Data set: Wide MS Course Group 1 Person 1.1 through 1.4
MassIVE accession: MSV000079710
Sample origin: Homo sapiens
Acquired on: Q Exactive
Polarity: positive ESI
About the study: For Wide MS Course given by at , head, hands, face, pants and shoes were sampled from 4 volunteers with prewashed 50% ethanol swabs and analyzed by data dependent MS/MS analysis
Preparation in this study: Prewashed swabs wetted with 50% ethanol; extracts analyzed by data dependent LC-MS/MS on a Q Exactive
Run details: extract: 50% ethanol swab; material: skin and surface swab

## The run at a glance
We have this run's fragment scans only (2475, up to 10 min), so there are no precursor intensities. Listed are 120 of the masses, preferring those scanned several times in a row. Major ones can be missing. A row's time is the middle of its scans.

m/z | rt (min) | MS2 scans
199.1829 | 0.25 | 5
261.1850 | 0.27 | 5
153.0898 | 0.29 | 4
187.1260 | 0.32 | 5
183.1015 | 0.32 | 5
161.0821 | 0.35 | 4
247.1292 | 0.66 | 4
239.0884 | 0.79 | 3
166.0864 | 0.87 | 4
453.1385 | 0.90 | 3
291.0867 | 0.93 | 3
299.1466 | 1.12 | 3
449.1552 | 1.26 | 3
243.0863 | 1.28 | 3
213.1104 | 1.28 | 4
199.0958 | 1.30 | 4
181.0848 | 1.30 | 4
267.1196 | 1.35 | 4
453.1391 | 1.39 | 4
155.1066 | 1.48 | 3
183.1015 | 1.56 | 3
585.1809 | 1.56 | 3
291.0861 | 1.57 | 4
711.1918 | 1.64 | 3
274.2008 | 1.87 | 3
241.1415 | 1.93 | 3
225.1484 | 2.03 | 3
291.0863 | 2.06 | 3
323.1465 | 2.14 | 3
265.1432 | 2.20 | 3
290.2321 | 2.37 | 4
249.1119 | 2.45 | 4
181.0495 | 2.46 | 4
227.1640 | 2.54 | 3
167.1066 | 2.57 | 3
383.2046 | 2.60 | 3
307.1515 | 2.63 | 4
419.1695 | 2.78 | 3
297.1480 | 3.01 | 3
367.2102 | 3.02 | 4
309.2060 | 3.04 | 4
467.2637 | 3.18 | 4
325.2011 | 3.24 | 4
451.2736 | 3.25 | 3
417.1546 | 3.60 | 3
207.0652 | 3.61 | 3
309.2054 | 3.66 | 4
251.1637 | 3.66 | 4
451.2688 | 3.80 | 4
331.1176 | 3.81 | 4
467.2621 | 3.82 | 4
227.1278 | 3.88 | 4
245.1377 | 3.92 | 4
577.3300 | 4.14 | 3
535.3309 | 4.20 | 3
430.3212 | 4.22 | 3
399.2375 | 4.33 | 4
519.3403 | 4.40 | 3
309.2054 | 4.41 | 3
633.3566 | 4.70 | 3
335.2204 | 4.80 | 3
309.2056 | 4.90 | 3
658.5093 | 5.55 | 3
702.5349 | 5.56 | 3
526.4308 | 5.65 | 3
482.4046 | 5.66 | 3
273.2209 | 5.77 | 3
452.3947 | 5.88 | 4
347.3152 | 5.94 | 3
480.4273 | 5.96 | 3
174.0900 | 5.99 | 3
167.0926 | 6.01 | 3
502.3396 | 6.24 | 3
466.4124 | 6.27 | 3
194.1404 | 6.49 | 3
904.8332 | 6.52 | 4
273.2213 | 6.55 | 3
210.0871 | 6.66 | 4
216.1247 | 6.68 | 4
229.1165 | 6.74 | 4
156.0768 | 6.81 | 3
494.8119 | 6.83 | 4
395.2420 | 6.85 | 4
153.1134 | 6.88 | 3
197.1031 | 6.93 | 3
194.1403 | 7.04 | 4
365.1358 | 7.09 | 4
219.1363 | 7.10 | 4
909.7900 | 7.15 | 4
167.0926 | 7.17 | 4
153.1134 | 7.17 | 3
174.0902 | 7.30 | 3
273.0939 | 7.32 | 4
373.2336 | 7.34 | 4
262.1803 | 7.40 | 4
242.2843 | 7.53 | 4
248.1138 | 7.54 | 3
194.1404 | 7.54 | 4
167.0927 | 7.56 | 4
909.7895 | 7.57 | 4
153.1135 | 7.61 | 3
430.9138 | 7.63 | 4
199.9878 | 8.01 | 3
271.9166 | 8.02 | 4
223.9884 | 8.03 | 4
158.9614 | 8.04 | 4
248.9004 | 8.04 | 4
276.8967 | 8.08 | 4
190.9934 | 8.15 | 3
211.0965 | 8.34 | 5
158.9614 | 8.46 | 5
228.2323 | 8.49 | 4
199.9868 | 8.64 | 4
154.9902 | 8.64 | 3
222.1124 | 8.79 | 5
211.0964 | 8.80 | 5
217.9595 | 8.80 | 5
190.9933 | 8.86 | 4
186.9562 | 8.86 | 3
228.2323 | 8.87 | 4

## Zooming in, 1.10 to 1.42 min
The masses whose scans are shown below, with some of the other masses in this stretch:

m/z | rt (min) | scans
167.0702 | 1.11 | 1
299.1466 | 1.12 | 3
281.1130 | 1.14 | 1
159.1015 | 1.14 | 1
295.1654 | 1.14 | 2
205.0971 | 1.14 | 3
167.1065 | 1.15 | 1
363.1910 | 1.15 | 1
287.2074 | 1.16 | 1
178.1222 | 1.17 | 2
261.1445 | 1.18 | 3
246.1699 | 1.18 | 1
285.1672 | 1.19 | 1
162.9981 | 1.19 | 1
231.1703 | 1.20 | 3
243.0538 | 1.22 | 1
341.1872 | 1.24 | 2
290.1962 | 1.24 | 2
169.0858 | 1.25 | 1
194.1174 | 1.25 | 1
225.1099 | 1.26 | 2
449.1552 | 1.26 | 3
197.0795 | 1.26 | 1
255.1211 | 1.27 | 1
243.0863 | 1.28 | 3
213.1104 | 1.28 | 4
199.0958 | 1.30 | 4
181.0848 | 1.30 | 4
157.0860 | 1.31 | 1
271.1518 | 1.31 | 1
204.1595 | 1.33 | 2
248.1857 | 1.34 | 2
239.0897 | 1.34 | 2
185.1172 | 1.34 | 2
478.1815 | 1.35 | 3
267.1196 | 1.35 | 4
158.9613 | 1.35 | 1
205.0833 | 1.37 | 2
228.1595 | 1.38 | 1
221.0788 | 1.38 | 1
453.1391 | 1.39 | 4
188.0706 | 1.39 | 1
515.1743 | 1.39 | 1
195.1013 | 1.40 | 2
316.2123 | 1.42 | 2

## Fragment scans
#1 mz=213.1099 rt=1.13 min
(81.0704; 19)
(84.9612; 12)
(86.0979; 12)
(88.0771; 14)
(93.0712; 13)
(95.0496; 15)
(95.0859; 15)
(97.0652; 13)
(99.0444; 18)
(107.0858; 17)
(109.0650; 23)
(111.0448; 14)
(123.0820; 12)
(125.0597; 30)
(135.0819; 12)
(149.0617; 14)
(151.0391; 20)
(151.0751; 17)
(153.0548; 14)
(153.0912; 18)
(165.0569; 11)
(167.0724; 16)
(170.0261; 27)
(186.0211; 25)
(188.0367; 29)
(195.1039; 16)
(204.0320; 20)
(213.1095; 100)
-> Small ions: 153.0548 C8H9O3+. No confident formula. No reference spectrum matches.

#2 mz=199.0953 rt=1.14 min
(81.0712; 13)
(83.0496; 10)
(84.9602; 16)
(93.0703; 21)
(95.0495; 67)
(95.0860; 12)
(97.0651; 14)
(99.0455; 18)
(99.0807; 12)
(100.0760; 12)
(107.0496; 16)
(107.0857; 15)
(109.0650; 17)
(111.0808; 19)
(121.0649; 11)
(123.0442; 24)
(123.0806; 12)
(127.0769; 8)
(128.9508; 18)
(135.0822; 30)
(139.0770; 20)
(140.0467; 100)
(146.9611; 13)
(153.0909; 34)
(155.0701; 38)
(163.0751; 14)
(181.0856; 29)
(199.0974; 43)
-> Neutral losses: H2O to 181.0856, 2 H2O to 163.0751, CH2O2 to 153.0909. Small ions: 155.0701 C8H11O3+, 123.0442 C7H7O2+, 121.0649 C8H9O+, 111.0808 C7H11O+, 109.0650 C7H9O+, 107.0857 C8H11+, 107.0496 C7H7O+, 99.0807 C6H11O+, 97.0651 C6H9O+, 95.0860 C7H11+, 95.0495 C6H7O+, 93.0703 C7H9+, 83.0496 C5H7O+. No confident formula. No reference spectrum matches.

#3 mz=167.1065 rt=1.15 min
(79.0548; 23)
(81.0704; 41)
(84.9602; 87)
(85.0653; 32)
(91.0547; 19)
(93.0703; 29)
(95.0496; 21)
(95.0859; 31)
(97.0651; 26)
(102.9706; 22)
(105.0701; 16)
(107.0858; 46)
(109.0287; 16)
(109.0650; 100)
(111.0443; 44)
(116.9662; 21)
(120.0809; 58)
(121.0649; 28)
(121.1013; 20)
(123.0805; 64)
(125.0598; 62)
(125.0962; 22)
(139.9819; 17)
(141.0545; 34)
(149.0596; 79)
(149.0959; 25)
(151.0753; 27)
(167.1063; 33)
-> Neutral losses: C3H6 to 125.0598, C2H6O to 121.0649, C4H8 to 111.0443, C2H4O2 to 107.0858. Small ions: 149.0959 C10H13O+, 125.0598 C7H9O2+, 121.1013 C9H13+, 121.0649 C8H9O+, 120.0809 C8H10N+, 111.0443 C6H7O2+, 109.0650 C7H9O+, 109.0287 C6H5O2+, 107.0858 C8H11+, 105.0701 C8H9+, 97.0651 C6H9O+, 95.0859 C7H11+, 95.0496 C6H7O+, 93.0703 C7H9+, 91.0547 C7H7+, 85.0653 C5H9O+, 81.0704 C6H9+, 79.0548 C6H7+. Often a marker: 120.0809 (phenylalanine immonium), 91.0547 (benzyl or tropylium); isomers are possible. No confident formula. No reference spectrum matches.

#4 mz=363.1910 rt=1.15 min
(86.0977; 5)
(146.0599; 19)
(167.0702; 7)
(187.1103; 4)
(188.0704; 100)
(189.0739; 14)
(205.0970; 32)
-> Best ion formula, uncertain: C19H27N2O5+. (p = 0.73).
Fragment ions:
- 146.0599 C9H8NO+
- 167.0702 C9H11O3+
- 188.0704 C11H10NO2+
- 205.0970 C11H13N2O2+

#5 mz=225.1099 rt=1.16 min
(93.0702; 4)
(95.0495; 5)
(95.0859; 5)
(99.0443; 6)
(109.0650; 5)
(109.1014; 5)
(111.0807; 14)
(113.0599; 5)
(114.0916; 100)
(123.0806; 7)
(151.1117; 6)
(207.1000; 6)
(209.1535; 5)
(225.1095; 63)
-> Best ion formula, uncertain: C10H18NaO4+. Some main peaks are unassigned, so the spectrum may be mixed.

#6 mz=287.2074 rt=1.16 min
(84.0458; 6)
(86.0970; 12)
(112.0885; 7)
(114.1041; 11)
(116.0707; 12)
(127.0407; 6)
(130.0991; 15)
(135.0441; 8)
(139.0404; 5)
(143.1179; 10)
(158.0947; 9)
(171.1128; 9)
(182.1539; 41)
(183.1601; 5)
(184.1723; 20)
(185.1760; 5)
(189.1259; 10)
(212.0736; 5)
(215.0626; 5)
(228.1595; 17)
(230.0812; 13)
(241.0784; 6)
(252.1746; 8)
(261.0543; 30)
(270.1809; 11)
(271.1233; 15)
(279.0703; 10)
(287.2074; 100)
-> Neutral losses: NH3 to 270.1809. Small ions: 171.1128 C8H15N2O2+, 143.1179 C7H15N2O+, 116.0707 C5H10NO2+, 86.0970 C5H12N+. Often a marker: 86.0970 (leucine or isoleucine immonium); isomers are possible. No confident formula. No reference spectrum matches.

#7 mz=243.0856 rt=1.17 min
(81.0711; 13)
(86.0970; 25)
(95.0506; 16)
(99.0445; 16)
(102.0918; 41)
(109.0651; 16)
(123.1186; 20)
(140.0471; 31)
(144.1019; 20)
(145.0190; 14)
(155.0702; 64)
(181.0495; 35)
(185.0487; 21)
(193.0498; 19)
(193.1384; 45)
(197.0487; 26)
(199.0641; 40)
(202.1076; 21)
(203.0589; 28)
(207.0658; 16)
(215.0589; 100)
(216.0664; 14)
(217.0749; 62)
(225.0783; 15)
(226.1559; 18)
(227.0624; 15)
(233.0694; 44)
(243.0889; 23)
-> Neutral losses: 2 H2O to 207.0658. Small ions: 155.0702 C8H11O3+, 109.0651 C7H9O+, 99.0445 C5H7O2+. No confident formula. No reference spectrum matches.

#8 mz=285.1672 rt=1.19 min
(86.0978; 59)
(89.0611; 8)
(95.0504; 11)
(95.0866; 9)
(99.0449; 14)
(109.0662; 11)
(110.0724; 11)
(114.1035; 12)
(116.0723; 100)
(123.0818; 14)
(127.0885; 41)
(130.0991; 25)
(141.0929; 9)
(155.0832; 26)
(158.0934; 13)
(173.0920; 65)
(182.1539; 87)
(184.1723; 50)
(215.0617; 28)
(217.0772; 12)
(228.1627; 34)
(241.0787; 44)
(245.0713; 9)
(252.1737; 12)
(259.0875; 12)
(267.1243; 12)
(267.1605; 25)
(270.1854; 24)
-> No confident formula. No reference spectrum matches.

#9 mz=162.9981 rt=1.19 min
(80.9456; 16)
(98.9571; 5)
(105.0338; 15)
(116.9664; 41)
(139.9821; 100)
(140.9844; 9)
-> Reads as inorganic or metal-containing ion. (p = 0.80)

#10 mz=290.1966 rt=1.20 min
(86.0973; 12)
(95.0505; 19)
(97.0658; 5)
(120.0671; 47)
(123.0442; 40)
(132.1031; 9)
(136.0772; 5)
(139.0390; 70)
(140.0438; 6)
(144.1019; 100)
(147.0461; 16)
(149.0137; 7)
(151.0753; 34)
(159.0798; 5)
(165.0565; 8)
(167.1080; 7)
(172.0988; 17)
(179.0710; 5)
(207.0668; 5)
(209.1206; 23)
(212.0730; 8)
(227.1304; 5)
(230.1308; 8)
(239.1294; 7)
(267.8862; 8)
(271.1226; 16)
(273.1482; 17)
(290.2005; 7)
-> Best ion formula, uncertain: C14H28NO5+. The call may need more than this one scan. (p = 0.54).
Fragment ions:
- 97.0658 C6H9O+
- 123.0442 C7H7O2+
- 139.0390 C7H7O3+
- 151.0753 C9H11O2+
- 159.0798 C11H11O+

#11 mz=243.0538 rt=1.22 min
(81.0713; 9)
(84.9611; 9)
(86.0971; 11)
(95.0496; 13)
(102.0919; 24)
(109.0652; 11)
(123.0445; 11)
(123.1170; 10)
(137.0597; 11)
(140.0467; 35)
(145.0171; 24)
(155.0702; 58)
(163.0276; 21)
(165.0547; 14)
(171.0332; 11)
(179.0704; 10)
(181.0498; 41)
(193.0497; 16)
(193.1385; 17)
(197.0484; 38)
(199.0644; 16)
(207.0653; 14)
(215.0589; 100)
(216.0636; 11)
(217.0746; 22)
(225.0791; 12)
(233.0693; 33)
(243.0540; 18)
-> Neutral losses: CO to 215.0589, CO2 to 199.0644, CH2O2 to 197.0484. Small ions: 155.0702 C8H11O3+, 123.0445 C7H7O2+, 109.0652 C7H9O+, 95.0496 C6H7O+. Tentative formulas, best first: C10H12ClN2O3+, score 0.09. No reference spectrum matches.

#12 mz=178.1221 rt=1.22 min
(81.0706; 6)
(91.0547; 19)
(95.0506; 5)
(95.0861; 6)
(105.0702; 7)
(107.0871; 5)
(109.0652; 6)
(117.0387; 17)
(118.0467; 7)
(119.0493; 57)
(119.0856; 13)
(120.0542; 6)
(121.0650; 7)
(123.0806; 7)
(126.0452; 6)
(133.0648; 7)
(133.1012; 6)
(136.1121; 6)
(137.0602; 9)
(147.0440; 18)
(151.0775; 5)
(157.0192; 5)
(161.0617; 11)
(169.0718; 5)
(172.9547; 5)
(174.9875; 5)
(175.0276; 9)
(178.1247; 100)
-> Neutral losses: C2H2O to 136.1121, CH3NO to 133.1012, C2H7N to 133.0648, C3H9N to 119.0493. Small ions: 136.1121 C9H14N+, 133.1012 C10H13+, 121.0650 C8H9O+, 119.0856 C9H11+, 109.0652 C7H9O+, 105.0702 C8H9+, 95.0861 C7H11+, 91.0547 C7H7+. Often a marker: 91.0547 (benzyl or tropylium); isomers are possible. No confident formula. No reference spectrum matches.

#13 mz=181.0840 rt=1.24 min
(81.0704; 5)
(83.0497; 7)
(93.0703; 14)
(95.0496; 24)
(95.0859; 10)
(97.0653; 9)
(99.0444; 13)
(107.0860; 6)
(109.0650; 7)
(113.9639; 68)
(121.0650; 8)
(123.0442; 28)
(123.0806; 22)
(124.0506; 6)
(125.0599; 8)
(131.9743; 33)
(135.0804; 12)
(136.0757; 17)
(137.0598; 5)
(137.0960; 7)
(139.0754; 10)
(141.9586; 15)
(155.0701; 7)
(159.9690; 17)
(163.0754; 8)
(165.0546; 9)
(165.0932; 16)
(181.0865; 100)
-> Small ions: 155.0701 C8H11O3+, 137.0960 C9H13O+, 136.0757 C8H10NO+, 135.0804 C9H11O+, 125.0599 C7H9O2+, 124.0506 C5H6N3O+, 123.0442 C7H7O2+, 109.0650 C7H9O+, 99.0444 C5H7O2+, 97.0653 C6H9O+, 95.0859 C7H11+, 83.0497 C5H7O+, 81.0704 C6H9+. Often a marker: 136.0757 (tyrosine immonium); isomers are possible. No confident formula. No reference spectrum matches.

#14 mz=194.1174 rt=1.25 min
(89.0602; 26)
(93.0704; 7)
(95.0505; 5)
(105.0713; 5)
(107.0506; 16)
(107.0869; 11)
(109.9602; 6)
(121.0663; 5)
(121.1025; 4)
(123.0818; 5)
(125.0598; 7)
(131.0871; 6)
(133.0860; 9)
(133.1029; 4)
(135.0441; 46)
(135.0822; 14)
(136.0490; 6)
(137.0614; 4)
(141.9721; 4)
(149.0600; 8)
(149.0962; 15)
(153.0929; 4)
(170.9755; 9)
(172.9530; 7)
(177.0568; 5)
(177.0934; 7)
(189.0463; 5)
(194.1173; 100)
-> Ion formula C11H16NO2+; adduct and structure open.

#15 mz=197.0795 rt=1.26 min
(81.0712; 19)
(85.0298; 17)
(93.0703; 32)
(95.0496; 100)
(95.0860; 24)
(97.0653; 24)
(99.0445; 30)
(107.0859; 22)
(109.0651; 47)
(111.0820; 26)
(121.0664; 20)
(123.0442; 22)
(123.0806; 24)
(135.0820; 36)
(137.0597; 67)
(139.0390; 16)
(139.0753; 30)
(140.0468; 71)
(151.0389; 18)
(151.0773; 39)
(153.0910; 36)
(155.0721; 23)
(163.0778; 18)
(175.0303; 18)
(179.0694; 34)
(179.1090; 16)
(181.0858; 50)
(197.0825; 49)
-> Neutral losses: H2O to 179.0694. Small ions: 139.0390 C7H7O3+, 123.0442 C7H7O2+, 109.0651 C7H9O+, 107.0859 C8H11+, 99.0445 C5H7O2+, 97.0653 C6H9O+, 95.0860 C7H11+, 95.0496 C6H7O+, 93.0703 C7H9+. No confident formula. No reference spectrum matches.

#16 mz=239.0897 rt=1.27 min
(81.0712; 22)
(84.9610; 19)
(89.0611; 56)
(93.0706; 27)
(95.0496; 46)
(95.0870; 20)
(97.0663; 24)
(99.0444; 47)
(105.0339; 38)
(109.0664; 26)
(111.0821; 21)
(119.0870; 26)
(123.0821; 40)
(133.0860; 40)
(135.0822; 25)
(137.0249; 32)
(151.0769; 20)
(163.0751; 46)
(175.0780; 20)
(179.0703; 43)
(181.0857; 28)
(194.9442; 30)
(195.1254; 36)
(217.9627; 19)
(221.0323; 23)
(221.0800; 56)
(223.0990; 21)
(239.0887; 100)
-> Best ion formula, uncertain: C10H16NaO5+. This ion alone may not settle the call.

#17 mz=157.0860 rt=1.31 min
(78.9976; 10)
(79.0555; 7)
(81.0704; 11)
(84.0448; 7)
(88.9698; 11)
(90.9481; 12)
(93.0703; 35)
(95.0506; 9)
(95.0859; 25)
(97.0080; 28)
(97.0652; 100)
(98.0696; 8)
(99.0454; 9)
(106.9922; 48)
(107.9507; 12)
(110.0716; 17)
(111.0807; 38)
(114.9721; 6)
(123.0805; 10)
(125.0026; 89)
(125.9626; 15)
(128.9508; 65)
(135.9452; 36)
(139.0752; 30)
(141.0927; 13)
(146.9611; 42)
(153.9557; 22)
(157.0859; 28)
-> Ion C8H13O3+, likely [M+H]+ of C8H12O3; structure open. Some main peaks are unassigned, so the spectrum may be mixed.

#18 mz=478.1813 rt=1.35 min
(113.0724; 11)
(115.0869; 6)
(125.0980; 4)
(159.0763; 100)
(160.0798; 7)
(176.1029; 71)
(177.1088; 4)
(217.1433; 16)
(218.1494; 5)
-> Small ions: 159.0763 C6H11N2O3+, 115.0869 C5H11N2O+. No confident formula. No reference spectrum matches.

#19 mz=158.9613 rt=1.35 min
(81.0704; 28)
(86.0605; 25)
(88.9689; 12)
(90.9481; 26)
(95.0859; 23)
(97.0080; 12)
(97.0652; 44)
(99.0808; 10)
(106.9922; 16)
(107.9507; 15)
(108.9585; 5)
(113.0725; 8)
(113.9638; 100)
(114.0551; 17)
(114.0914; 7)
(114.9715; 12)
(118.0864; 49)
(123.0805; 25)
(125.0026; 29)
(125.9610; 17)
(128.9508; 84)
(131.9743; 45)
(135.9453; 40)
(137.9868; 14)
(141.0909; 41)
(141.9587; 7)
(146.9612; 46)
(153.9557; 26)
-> Reads as salt cluster ion. (p = 0.80)

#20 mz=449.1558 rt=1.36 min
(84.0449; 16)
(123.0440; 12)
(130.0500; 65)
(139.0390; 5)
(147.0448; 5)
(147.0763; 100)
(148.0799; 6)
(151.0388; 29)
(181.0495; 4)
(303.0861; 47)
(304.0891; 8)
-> Ion C21H25N2O9+, likely [M+H]+ of C21H24N2O9; structure open. (p = 0.88).
Fragment ions:
- 84.0449 C4H6NO+
- 123.0440 C7H7O2+
- 130.0500 C5H8NO3+
- 139.0390 C7H7O3+
- 147.0448 C9H7O2+
- 147.0763 C5H11N2O3+
- 151.0388 C8H7O3+
- 181.0495 C9H9O4+
- 303.0861 C16H15O6+
Chance of each structure for C21H24N2O9 [M+H]+:
- 15% NC(=O)CCC(NCc1c(O)cc(O)c2c1OC(c1ccc(O)c(O)c1)C(O)C2)C(=O)O (in silico)
- 85% something else

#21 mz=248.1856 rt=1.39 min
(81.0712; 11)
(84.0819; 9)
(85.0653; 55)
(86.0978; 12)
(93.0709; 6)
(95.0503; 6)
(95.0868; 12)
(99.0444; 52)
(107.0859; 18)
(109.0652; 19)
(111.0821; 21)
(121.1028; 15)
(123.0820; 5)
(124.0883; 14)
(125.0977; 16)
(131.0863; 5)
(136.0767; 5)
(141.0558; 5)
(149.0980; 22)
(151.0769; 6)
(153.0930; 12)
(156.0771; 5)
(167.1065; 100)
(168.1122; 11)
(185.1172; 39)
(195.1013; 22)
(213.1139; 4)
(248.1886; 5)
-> Ion C12H26NO4+, likely [M+NH4]+ of C12H22O4; structure open. (p = 0.84).
Fragment ions:
- 85.0653 C5H9O+
- 99.0444 C5H7O2+
- 107.0859 C8H11+
- 109.0652 C7H9O+
- 131.0863 C10H11+
- 167.1065 C10H15O2+
- 185.1172 C10H17O3+
- 248.1886 C12H26NO4+ precursor

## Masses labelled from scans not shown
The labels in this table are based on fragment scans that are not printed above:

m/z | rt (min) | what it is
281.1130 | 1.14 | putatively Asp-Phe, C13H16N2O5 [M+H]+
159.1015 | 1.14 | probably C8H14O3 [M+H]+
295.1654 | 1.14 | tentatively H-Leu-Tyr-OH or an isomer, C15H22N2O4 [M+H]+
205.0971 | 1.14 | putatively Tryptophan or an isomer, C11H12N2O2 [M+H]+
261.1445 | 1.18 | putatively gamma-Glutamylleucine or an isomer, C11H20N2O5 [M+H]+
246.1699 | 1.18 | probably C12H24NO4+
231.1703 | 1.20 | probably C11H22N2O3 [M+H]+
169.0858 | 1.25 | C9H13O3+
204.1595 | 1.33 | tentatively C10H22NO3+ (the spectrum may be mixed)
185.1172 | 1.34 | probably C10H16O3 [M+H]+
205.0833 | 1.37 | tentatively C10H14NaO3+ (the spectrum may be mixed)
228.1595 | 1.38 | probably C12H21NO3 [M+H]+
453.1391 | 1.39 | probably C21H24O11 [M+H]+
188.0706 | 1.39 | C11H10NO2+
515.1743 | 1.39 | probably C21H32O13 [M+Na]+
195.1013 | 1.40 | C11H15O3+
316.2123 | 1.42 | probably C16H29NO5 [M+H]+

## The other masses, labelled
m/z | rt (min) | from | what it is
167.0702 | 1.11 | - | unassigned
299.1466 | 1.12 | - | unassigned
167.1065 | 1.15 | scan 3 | unassigned
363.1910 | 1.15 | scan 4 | tentatively C19H27N2O5+
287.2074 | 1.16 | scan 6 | unassigned
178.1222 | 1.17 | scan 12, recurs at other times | unassigned (perhaps background, or a peak's tail)
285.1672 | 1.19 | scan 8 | unassigned
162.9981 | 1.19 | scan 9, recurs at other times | probably an inorganic or metal-containing ion (perhaps background, or a peak's tail)
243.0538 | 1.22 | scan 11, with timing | probably [M+K]+ of the molecule that gives 205.0971 (putatively Tryptophan or an isomer)
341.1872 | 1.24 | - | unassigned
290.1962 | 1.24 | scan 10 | tentatively C14H28NO5+
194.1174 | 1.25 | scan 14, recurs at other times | probably C11H16NO2+ (perhaps background, or a peak's tail)
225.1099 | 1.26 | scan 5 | tentatively C10H18NaO4+ (the spectrum may be mixed)
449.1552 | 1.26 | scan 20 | probably C21H24N2O9 [M+H]+
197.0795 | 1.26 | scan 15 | unassigned
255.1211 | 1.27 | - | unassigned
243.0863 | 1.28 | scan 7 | unassigned
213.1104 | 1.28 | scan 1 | unassigned
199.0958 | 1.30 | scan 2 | unassigned
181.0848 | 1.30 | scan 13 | unassigned
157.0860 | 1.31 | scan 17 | probably C8H12O3 [M+H]+ (the spectrum may be mixed)
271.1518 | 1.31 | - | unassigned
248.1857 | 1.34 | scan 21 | probably C12H22O4 [M+NH4]+
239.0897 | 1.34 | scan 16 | tentatively C10H16NaO5+
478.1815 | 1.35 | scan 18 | unassigned
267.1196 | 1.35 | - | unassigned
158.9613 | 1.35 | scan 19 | probably a salt cluster ion
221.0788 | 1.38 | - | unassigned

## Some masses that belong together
- At 1.14 min, 2 masses probably come from one molecule, putatively Tryptophan or an isomer (C11H12N2O2): 205.0971 [M+H]+ and 243.0538 [M+K]+.